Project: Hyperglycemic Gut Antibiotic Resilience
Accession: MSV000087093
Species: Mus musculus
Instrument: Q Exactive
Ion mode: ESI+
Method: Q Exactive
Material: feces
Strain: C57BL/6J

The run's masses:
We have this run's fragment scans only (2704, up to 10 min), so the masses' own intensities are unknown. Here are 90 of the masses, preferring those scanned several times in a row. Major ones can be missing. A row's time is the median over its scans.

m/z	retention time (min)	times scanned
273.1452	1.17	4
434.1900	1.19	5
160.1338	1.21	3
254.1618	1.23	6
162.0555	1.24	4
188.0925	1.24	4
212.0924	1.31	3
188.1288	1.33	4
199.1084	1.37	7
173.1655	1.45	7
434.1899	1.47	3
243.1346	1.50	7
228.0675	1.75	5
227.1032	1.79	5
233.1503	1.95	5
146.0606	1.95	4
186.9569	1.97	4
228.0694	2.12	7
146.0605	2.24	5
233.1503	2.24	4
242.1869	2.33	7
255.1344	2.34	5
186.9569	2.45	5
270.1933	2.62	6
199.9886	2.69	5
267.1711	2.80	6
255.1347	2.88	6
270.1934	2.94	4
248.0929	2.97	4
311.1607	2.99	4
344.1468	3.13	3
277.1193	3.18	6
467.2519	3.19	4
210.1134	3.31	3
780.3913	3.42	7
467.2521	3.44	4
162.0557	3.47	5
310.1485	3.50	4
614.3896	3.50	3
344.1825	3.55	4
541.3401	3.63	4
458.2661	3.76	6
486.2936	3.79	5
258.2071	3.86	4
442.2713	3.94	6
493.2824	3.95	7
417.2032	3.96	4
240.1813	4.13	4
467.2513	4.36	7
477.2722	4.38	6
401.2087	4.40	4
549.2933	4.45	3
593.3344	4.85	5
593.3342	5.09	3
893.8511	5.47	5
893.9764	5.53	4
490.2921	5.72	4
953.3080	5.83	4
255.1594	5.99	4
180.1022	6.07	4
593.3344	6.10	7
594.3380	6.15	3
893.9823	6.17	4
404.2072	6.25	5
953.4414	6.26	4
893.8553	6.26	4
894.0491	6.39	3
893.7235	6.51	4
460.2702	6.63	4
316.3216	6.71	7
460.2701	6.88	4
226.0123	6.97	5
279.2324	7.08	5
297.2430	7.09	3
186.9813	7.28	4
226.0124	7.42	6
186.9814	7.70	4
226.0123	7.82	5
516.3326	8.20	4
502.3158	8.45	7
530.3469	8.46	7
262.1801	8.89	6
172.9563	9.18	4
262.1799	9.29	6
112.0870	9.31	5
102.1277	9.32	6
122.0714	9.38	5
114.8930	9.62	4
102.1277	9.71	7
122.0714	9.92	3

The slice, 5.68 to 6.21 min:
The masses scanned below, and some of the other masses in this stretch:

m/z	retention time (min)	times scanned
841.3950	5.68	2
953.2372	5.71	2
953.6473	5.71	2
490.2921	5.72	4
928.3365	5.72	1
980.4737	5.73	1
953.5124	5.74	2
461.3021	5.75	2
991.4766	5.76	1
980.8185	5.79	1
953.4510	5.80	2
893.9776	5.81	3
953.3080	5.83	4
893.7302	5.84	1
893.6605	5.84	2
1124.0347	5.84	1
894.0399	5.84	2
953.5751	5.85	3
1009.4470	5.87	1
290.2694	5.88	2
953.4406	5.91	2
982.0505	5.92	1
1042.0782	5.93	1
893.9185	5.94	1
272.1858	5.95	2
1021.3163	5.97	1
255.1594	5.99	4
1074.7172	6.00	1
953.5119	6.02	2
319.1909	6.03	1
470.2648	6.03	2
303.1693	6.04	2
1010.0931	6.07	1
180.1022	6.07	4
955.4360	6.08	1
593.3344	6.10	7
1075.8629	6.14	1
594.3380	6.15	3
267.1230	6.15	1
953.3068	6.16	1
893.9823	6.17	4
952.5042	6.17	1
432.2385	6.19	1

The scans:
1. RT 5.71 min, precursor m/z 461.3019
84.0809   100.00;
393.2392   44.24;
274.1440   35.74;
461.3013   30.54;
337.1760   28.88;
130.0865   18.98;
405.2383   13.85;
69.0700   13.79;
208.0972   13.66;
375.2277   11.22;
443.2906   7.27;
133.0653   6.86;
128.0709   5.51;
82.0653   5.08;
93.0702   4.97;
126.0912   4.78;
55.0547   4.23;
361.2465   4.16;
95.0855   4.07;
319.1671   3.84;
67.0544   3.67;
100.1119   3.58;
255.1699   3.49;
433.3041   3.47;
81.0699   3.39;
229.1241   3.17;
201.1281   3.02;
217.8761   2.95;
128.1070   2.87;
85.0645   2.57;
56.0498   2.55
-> Likely formula C26H40N2O5 ([M+H]+, ion C26H41N2O5+). (p = 0.87).
Peak assignments:
461.3013 precursor
443.2906 C26H39N2O4+ loss of H2O
405.2383 C22H33N2O5+ loss of C4H8
393.2392 C21H33N2O5+ loss of C5H8
375.2277 C21H31N2O4+ loss of C5H10O
337.1760 C17H25N2O5+ loss of C9H16
274.1440 C16H20NO3+ loss of C10H21NO2
208.0972 C11H14NO3+
133.0653 C9H9O+
130.0865 C6H12NO2+
128.0709 C6H10NO2+
126.0912 C7H12NO+
95.0855 C7H11+
93.0702 C7H9+
84.0809 C5H10N+
82.0653 C5H8N+
69.0700 C5H9+
55.0547 C4H7+

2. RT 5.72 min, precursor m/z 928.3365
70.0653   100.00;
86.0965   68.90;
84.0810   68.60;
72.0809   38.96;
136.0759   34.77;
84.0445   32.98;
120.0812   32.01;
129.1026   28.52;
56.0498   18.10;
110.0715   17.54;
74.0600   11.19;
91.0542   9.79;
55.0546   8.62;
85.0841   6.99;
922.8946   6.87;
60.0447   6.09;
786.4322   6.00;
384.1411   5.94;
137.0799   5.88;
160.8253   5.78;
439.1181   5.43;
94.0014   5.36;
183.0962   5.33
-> Fragments with one fitting formula: 136.0759 C8H10NO+, 129.1026 C6H13N2O+, 120.0812 C8H10N+, 110.0715 C5H8N3+, 91.0542 C7H7+, 86.0965 C5H12N+, 84.0810 C5H10N+, 84.0445 C4H6NO+, 74.0600 C3H8NO+, 72.0809 C4H10N+, 70.0653 C4H8N+, 60.0447 C2H6NO+, 56.0498 C3H6N+, 55.0546 C4H7+. Possible markers: 136.0759 (tyrosine immonium), 120.0812 (phenylalanine immonium), 110.0715 (histidine immonium).

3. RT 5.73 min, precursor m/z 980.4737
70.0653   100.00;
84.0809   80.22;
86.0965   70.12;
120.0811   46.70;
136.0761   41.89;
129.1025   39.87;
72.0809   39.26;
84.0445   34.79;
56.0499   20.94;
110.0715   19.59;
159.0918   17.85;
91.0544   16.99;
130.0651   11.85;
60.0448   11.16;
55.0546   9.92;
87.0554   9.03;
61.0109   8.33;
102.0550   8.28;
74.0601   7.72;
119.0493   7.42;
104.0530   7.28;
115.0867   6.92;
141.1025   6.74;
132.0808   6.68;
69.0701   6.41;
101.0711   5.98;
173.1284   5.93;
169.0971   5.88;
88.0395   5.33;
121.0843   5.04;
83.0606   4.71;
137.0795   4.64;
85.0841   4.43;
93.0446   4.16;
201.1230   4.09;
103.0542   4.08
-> Fragments with one fitting formula: 159.0918 C10H11N2+, 141.1025 C7H13N2O+, 136.0761 C8H10NO+, 132.0808 C9H10N+, 130.0651 C9H8N+, 129.1025 C6H13N2O+, 120.0811 C8H10N+, 115.0867 C5H11N2O+, 110.0715 C5H8N3+, 102.0550 C4H8NO2+, 101.0711 C4H9N2O+, 91.0544 C7H7+, 88.0395 C3H6NO2+, 87.0554 C3H7N2O+, 86.0965 C5H12N+, 84.0809 C5H10N+, 84.0445 C4H6NO+, 74.0601 C3H8NO+, 72.0809 C4H10N+, 70.0653 C4H8N+, 69.0701 C5H9+, 60.0448 C2H6NO+, 56.0499 C3H6N+, 55.0546 C4H7+. Possible markers: 159.0918 (tryptophan immonium), 136.0761 (tyrosine immonium), 120.0811 (phenylalanine immonium).

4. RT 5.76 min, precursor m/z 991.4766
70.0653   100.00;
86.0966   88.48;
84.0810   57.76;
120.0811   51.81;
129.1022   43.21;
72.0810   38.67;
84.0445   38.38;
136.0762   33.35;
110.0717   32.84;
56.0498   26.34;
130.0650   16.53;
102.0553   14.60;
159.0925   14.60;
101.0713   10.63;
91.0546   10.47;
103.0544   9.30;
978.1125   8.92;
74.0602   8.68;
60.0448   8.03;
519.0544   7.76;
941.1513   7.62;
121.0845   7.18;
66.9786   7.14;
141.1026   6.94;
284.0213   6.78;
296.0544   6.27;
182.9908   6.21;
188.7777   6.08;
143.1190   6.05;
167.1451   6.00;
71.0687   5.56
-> Fragments with one fitting formula: 159.0925 C10H11N2+, 141.1026 C7H13N2O+, 136.0762 C8H10NO+, 130.0650 C9H8N+, 129.1022 C6H13N2O+, 120.0811 C8H10N+, 103.0544 C8H7+, 102.0553 C4H8NO2+, 101.0713 C4H9N2O+, 91.0546 C7H7+, 86.0966 C5H12N+, 84.0810 C5H10N+, 84.0445 C4H6NO+, 74.0602 C3H8NO+, 72.0810 C4H10N+, 70.0653 C4H8N+, 60.0448 C2H6NO+, 56.0498 C3H6N+. Possible markers: 136.0762 (tyrosine immonium), 130.0650 (indole methylene), 120.0811 (phenylalanine immonium).

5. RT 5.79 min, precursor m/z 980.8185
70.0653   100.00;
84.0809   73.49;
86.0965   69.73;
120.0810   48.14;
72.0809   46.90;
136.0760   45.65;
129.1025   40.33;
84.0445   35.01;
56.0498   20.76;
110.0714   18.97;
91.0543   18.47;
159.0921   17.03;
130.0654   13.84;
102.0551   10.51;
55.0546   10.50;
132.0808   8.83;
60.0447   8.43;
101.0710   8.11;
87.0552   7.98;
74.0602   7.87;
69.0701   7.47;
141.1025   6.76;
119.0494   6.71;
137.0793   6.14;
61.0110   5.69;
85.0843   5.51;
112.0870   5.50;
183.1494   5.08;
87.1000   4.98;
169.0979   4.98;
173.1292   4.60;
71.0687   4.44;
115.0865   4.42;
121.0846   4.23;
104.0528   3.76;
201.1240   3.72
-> Fragments with one fitting formula: 159.0921 C10H11N2+, 141.1025 C7H13N2O+, 136.0760 C8H10NO+, 132.0808 C9H10N+, 130.0654 C9H8N+, 129.1025 C6H13N2O+, 120.0810 C8H10N+, 112.0870 C5H10N3+, 110.0714 C5H8N3+, 102.0551 C4H8NO2+, 101.0710 C4H9N2O+, 91.0543 C7H7+, 87.0552 C3H7N2O+, 86.0965 C5H12N+, 84.0809 C5H10N+, 84.0445 C4H6NO+, 74.0602 C3H8NO+, 72.0809 C4H10N+, 70.0653 C4H8N+, 69.0701 C5H9+, 60.0447 C2H6NO+, 56.0498 C3H6N+, 55.0546 C4H7+. Possible markers: 159.0921 (tryptophan immonium), 136.0760 (tyrosine immonium), 120.0810 (phenylalanine immonium).

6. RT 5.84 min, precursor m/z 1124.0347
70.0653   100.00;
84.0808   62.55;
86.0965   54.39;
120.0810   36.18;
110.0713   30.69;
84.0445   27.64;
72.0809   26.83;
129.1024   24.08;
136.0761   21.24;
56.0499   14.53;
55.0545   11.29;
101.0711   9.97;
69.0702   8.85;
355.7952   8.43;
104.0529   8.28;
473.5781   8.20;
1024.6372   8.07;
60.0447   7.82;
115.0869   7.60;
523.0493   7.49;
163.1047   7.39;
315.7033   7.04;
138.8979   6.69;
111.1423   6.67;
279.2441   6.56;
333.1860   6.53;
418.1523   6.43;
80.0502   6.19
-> Fragments with one fitting formula: 136.0761 C8H10NO+, 129.1024 C6H13N2O+, 120.0810 C8H10N+, 115.0869 C5H11N2O+, 110.0713 C5H8N3+, 101.0711 C4H9N2O+, 86.0965 C5H12N+, 84.0808 C5H10N+, 84.0445 C4H6NO+, 80.0502 C5H6N+, 72.0809 C4H10N+, 70.0653 C4H8N+, 69.0702 C5H9+, 60.0447 C2H6NO+, 56.0499 C3H6N+, 55.0545 C4H7+. Possible markers: 136.0761 (tyrosine immonium), 120.0810 (phenylalanine immonium), 110.0713 (histidine immonium).

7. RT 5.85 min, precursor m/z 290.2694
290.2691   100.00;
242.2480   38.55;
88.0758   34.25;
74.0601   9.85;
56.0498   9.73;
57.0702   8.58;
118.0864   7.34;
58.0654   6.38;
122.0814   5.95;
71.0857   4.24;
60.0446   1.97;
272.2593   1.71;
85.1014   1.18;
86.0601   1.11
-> Ion formula C16H36NO3+; adduct and structure open. (p = 0.99). Likely class: Organonitrogen compounds.
Peak assignments:
290.2691 precursor
272.2593 C16H34NO2+ loss of H2O
242.2480 C15H32NO+ loss of CH4O2
122.0814 C4H12NO3+ loss of C12H24
118.0864 C5H12NO2+ loss of C11H24O
88.0758 C4H10NO+
74.0601 C3H8NO+
71.0857 C5H11+
60.0446 C2H6NO+
58.0654 C3H8N+
57.0702 C4H9+
56.0498 C3H6N+

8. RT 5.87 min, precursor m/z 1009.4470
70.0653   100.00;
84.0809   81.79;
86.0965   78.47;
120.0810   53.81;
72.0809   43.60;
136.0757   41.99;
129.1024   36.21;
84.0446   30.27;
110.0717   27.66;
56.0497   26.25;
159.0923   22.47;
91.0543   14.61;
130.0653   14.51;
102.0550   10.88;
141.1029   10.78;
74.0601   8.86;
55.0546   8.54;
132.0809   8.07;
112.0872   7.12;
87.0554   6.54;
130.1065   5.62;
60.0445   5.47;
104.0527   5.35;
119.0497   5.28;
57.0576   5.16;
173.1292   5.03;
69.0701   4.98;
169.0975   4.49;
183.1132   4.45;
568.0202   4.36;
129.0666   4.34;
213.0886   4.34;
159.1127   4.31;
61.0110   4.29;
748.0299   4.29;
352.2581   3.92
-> Fragments with one fitting formula: 159.0923 C10H11N2+, 141.1029 C7H13N2O+, 136.0757 C8H10NO+, 132.0809 C9H10N+, 130.0653 C9H8N+, 129.1024 C6H13N2O+, 120.0810 C8H10N+, 112.0872 C5H10N3+, 102.0550 C4H8NO2+, 91.0543 C7H7+, 87.0554 C3H7N2O+, 86.0965 C5H12N+, 84.0809 C5H10N+, 84.0446 C4H6NO+, 74.0601 C3H8NO+, 72.0809 C4H10N+, 70.0653 C4H8N+, 60.0445 C2H6NO+, 56.0497 C3H6N+, 55.0546 C4H7+. Possible markers: 159.0923 (tryptophan immonium), 136.0757 (tyrosine immonium), 120.0810 (phenylalanine immonium).

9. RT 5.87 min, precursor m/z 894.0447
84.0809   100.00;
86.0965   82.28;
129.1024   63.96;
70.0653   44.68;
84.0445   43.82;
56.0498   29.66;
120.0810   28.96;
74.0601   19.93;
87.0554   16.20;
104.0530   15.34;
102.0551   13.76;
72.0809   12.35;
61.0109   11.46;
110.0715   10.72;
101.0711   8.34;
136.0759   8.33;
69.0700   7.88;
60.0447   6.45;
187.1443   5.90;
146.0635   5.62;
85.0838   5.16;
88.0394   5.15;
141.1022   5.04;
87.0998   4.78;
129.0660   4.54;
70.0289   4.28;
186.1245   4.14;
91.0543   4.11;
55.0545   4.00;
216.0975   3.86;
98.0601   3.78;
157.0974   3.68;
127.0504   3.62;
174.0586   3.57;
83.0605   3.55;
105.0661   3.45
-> Fragments with one fitting formula: 136.0759 C8H10NO+, 129.1024 C6H13N2O+, 120.0810 C8H10N+, 110.0715 C5H8N3+, 102.0551 C4H8NO2+, 101.0711 C4H9N2O+, 88.0394 C3H6NO2+, 87.0554 C3H7N2O+, 86.0965 C5H12N+, 84.0809 C5H10N+, 84.0445 C4H6NO+, 74.0601 C3H8NO+, 72.0809 C4H10N+, 70.0653 C4H8N+, 69.0700 C5H9+, 60.0447 C2H6NO+, 56.0498 C3H6N+. Possible markers: 120.0810 (phenylalanine immonium), 86.0965 (leucine or isoleucine immonium), 84.0809 (lysine or pipecolate immonium).

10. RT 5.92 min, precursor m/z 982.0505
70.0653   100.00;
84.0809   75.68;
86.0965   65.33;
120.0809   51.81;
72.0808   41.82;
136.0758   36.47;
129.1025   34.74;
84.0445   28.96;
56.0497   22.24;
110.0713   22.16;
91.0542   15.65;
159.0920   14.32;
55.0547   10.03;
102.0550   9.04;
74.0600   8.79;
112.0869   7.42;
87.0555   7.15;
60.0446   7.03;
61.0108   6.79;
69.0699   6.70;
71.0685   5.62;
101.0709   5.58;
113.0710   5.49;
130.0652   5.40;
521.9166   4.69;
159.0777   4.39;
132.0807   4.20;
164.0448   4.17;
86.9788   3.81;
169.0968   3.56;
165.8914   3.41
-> Fragments with one fitting formula: 159.0920 C10H11N2+, 136.0758 C8H10NO+, 130.0652 C9H8N+, 129.1025 C6H13N2O+, 120.0809 C8H10N+, 113.0710 C5H9N2O+, 112.0869 C5H10N3+, 110.0713 C5H8N3+, 102.0550 C4H8NO2+, 101.0709 C4H9N2O+, 91.0542 C7H7+, 87.0555 C3H7N2O+, 86.0965 C5H12N+, 84.0809 C5H10N+, 84.0445 C4H6NO+, 74.0600 C3H8NO+, 72.0808 C4H10N+, 70.0653 C4H8N+, 69.0699 C5H9+, 60.0446 C2H6NO+, 56.0497 C3H6N+, 55.0547 C4H7+. Possible markers: 136.0758 (tyrosine immonium), 120.0809 (phenylalanine immonium), 110.0713 (histidine immonium).

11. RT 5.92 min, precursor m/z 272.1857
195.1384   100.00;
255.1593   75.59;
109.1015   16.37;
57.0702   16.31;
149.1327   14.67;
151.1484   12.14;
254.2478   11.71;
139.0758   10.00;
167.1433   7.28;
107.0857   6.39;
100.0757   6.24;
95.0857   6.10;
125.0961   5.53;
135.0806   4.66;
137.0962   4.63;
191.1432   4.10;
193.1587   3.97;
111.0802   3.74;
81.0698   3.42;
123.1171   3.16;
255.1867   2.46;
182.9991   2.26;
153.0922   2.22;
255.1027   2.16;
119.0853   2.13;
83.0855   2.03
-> Ion formula C14H26NO4+; adduct and structure open. (p = 1.00).
Peak assignments:
255.1593 C14H23O4+ loss of NH3
195.1384 C12H19O2+ loss of C2H7NO2
191.1432 C13H19O+
167.1433 C11H19O+ loss of C3H7NO3
151.1484 C11H19+ loss of C3H7NO4
149.1327 C11H17+ loss of C3H9NO4
139.0758 C8H11O2+ loss of C6H15NO2
137.0962 C9H13O+ loss of C5H13NO3
135.0806 C9H11O+
125.0961 C8H13O+ loss of C6H13NO3
109.1015 C8H13+ loss of C6H13NO4
107.0857 C8H11+ loss of C6H15NO4
95.0857 C7H11+ loss of C7H15NO4
57.0702 C4H9+

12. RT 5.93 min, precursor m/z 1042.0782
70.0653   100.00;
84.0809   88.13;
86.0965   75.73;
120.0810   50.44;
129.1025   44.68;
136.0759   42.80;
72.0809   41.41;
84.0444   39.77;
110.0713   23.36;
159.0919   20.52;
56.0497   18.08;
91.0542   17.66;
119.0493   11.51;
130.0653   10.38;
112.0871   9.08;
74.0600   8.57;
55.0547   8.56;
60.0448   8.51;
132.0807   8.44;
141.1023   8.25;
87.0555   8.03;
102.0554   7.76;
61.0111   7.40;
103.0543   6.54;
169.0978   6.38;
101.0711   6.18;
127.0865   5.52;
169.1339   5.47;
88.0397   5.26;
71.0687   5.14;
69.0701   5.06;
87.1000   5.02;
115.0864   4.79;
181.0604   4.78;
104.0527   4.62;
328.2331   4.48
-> Fragments with one fitting formula: 169.1339 C9H17N2O+, 169.0978 C8H13N2O2+, 159.0919 C10H11N2+, 141.1023 C7H13N2O+, 136.0759 C8H10NO+, 132.0807 C9H10N+, 130.0653 C9H8N+, 129.1025 C6H13N2O+, 120.0810 C8H10N+, 112.0871 C5H10N3+, 110.0713 C5H8N3+, 103.0543 C8H7+, 102.0554 C4H8NO2+, 101.0711 C4H9N2O+, 91.0542 C7H7+, 88.0397 C3H6NO2+, 87.0555 C3H7N2O+, 86.0965 C5H12N+, 84.0809 C5H10N+, 84.0444 C4H6NO+, 74.0600 C3H8NO+, 72.0809 C4H10N+, 70.0653 C4H8N+, 69.0701 C5H9+, 60.0448 C2H6NO+, 56.0497 C3H6N+, 55.0547 C4H7+. Possible markers: 159.0919 (tryptophan immonium), 136.0759 (tyrosine immonium), 120.0810 (phenylalanine immonium).

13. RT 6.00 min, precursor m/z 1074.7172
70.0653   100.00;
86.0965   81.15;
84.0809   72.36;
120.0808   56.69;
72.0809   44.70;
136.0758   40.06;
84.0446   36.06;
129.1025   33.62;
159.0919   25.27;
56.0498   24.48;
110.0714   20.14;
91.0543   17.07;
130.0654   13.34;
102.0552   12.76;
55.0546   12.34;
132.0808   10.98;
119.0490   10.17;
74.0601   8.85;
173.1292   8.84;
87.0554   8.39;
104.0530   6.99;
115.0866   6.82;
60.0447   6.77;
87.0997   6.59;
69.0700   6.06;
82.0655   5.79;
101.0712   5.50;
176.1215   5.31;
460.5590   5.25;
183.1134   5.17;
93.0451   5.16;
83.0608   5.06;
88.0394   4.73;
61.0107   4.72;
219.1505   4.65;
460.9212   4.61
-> Fragments with one fitting formula: 159.0919 C10H11N2+, 136.0758 C8H10NO+, 132.0808 C9H10N+, 130.0654 C9H8N+, 129.1025 C6H13N2O+, 120.0808 C8H10N+, 115.0866 C5H11N2O+, 110.0714 C5H8N3+, 102.0552 C4H8NO2+, 101.0712 C4H9N2O+, 93.0451 C5H5N2+, 91.0543 C7H7+, 87.0554 C3H7N2O+, 86.0965 C5H12N+, 84.0809 C5H10N+, 84.0446 C4H6NO+, 83.0608 C4H7N2+, 82.0655 C5H8N+, 74.0601 C3H8NO+, 72.0809 C4H10N+, 70.0653 C4H8N+, 69.0700 C5H9+, 60.0447 C2H6NO+, 56.0498 C3H6N+, 55.0546 C4H7+. Possible markers: 159.0919 (tryptophan immonium), 136.0758 (tyrosine immonium), 120.0808 (phenylalanine immonium).

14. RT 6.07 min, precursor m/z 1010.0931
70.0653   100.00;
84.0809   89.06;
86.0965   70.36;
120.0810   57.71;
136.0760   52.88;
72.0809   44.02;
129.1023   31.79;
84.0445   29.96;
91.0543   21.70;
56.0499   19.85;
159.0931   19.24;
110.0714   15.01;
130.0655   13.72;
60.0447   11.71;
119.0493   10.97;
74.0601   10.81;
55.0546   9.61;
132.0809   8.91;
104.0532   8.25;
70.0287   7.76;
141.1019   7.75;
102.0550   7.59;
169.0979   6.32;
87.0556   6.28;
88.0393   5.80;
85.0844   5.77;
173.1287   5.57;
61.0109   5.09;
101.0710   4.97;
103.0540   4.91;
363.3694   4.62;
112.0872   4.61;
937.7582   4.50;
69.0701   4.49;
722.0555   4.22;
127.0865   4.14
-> Fragments with one fitting formula: 173.1287 C8H17N2O2+, 136.0760 C8H10NO+, 132.0809 C9H10N+, 130.0655 C9H8N+, 129.1023 C6H13N2O+, 120.0810 C8H10N+, 110.0714 C5H8N3+, 102.0550 C4H8NO2+, 91.0543 C7H7+, 88.0393 C3H6NO2+, 87.0556 C3H7N2O+, 86.0965 C5H12N+, 84.0809 C5H10N+, 84.0445 C4H6NO+, 74.0601 C3H8NO+, 72.0809 C4H10N+, 70.0653 C4H8N+, 70.0287 C3H4NO+, 60.0447 C2H6NO+, 56.0499 C3H6N+, 55.0546 C4H7+. Possible markers: 136.0760 (tyrosine immonium), 120.0810 (phenylalanine immonium), 110.0714 (histidine immonium).

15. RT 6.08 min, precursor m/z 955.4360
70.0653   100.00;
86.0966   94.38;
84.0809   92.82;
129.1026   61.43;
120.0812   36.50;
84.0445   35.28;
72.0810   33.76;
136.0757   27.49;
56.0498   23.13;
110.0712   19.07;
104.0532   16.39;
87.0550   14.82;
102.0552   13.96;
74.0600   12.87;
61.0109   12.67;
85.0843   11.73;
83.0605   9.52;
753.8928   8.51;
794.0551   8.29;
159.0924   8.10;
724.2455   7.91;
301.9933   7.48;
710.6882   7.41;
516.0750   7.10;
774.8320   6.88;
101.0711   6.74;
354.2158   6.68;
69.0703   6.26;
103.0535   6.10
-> Fragments with one fitting formula: 159.0924 C10H11N2+, 136.0757 C8H10NO+, 129.1026 C6H13N2O+, 120.0812 C8H10N+, 110.0712 C5H8N3+, 102.0552 C4H8NO2+, 101.0711 C4H9N2O+, 87.0550 C3H7N2O+, 86.0966 C5H12N+, 84.0809 C5H10N+, 84.0445 C4H6NO+, 83.0605 C4H7N2+, 74.0600 C3H8NO+, 72.0810 C4H10N+, 70.0653 C4H8N+, 69.0703 C5H9+, 56.0498 C3H6N+. Possible markers: 136.0757 (tyrosine immonium), 120.0812 (phenylalanine immonium), 110.0712 (histidine immonium).

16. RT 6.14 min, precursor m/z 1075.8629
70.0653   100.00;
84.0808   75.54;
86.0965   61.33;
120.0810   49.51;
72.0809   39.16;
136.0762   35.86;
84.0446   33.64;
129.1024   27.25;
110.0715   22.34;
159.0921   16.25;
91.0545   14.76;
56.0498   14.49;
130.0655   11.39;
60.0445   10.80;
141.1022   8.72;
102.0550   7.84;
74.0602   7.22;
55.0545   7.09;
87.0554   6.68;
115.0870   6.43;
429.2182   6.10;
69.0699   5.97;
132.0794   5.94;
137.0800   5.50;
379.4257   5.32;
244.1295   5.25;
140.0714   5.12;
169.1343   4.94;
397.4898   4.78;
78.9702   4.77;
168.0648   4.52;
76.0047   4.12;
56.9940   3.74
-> Fragments with one fitting formula: 159.0921 C10H11N2+, 140.0714 C7H10NO2+, 136.0762 C8H10NO+, 130.0655 C9H8N+, 129.1024 C6H13N2O+, 120.0810 C8H10N+, 115.0870 C5H11N2O+, 110.0715 C5H8N3+, 102.0550 C4H8NO2+, 91.0545 C7H7+, 87.0554 C3H7N2O+, 86.0965 C5H12N+, 84.0808 C5H10N+, 84.0446 C4H6NO+, 74.0602 C3H8NO+, 72.0809 C4H10N+, 70.0653 C4H8N+, 69.0699 C5H9+, 60.0445 C2H6NO+, 56.0498 C3H6N+, 55.0545 C4H7+. Possible markers: 159.0921 (tryptophan immonium), 136.0762 (tyrosine immonium), 120.0810 (phenylalanine immonium).

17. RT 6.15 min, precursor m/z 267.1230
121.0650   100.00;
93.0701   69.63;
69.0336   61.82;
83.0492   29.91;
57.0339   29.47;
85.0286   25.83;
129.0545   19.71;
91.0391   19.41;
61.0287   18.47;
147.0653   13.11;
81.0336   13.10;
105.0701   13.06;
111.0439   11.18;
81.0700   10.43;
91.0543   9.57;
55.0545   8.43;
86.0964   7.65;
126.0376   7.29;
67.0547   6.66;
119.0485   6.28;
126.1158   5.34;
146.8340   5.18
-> Ion formula C14H19O5+; adduct and structure open. (p = 1.00).
Chance of each structure for C14H20O6 [M+H-H2O]+:
Cc1ccc(C2OC(CO)C(O)C(C(O)CO)O2)cc1: 6%
Cc1ccc(C2OCC(O)C(C(O)C(O)CO)O2)cc1: 6%
something else: 88%
Peak assignments:
147.0653 C6H11O4+ loss of C8H8O
129.0545 C6H9O3+ loss of C8H10O2
121.0650 C8H9O+ loss of C6H10O4
119.0485 C8H7O+ loss of C6H12O4
111.0439 C6H7O2+ loss of C8H12O3
105.0701 C8H9+ loss of C6H10O5
93.0701 C7H9+ loss of C7H10O5
91.0543 C7H7+ loss of C7H12O5
91.0391 C3H7O3+ loss of C11H12O2
85.0286 C4H5O2+ loss of C10H14O3
83.0492 C5H7O+ loss of C9H12O4
81.0700 C6H9+ loss of C8H10O5
81.0336 C5H5O+ loss of C9H14O4
69.0336 C4H5O+ loss of C10H14O4
67.0547 C5H7+
61.0287 C2H5O2+
57.0339 C3H5O+
55.0545 C4H7+

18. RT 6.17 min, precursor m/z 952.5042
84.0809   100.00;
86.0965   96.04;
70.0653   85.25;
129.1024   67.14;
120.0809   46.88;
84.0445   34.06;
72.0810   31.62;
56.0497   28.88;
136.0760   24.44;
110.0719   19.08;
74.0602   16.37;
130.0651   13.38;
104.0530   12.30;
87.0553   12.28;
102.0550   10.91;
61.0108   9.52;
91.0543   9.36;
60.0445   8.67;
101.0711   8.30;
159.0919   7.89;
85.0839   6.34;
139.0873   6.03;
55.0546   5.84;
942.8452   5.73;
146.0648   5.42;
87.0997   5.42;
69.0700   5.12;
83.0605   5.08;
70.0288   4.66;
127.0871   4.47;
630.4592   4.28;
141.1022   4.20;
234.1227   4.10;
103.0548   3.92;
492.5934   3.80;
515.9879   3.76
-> Fragments with one fitting formula: 159.0919 C10H11N2+, 139.0873 C7H11N2O+, 136.0760 C8H10NO+, 130.0651 C9H8N+, 129.1024 C6H13N2O+, 120.0809 C8H10N+, 102.0550 C4H8NO2+, 101.0711 C4H9N2O+, 91.0543 C7H7+, 87.0553 C3H7N2O+, 86.0965 C5H12N+, 84.0809 C5H10N+, 84.0445 C4H6NO+, 83.0605 C4H7N2+, 74.0602 C3H8NO+, 72.0810 C4H10N+, 70.0653 C4H8N+, 69.0700 C5H9+, 60.0445 C2H6NO+, 56.0497 C3H6N+, 55.0546 C4H7+. Possible markers: 136.0760 (tyrosine immonium), 120.0809 (phenylalanine immonium), 86.0965 (leucine or isoleucine immonium).

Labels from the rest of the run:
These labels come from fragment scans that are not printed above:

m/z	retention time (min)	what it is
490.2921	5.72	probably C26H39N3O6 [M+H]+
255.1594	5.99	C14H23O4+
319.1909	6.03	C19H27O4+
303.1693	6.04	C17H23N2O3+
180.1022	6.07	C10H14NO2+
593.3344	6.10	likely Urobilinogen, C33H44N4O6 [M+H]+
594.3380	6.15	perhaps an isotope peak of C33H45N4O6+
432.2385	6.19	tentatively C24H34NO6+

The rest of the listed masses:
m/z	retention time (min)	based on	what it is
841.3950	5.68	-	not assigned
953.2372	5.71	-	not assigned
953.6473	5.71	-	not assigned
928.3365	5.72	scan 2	not assigned
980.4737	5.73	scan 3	not assigned
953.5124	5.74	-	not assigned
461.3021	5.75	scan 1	probably C26H40N2O5 [M+H]+
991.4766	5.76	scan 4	not assigned
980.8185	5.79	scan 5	not assigned
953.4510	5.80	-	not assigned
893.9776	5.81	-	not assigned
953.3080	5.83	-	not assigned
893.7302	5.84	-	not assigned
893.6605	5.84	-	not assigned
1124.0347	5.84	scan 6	not assigned
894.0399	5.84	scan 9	not assigned
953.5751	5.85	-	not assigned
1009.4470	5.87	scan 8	not assigned
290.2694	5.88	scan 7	C16H36NO3+
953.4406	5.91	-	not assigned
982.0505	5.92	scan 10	not assigned
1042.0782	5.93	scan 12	not assigned
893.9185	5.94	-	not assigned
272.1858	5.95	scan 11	C14H26NO4+
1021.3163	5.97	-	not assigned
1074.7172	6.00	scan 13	not assigned
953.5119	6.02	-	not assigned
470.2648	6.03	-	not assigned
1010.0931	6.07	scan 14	not assigned
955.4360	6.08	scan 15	not assigned
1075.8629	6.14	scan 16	not assigned
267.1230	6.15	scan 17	C14H19O5+
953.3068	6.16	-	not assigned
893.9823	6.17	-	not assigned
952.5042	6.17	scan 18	not assigned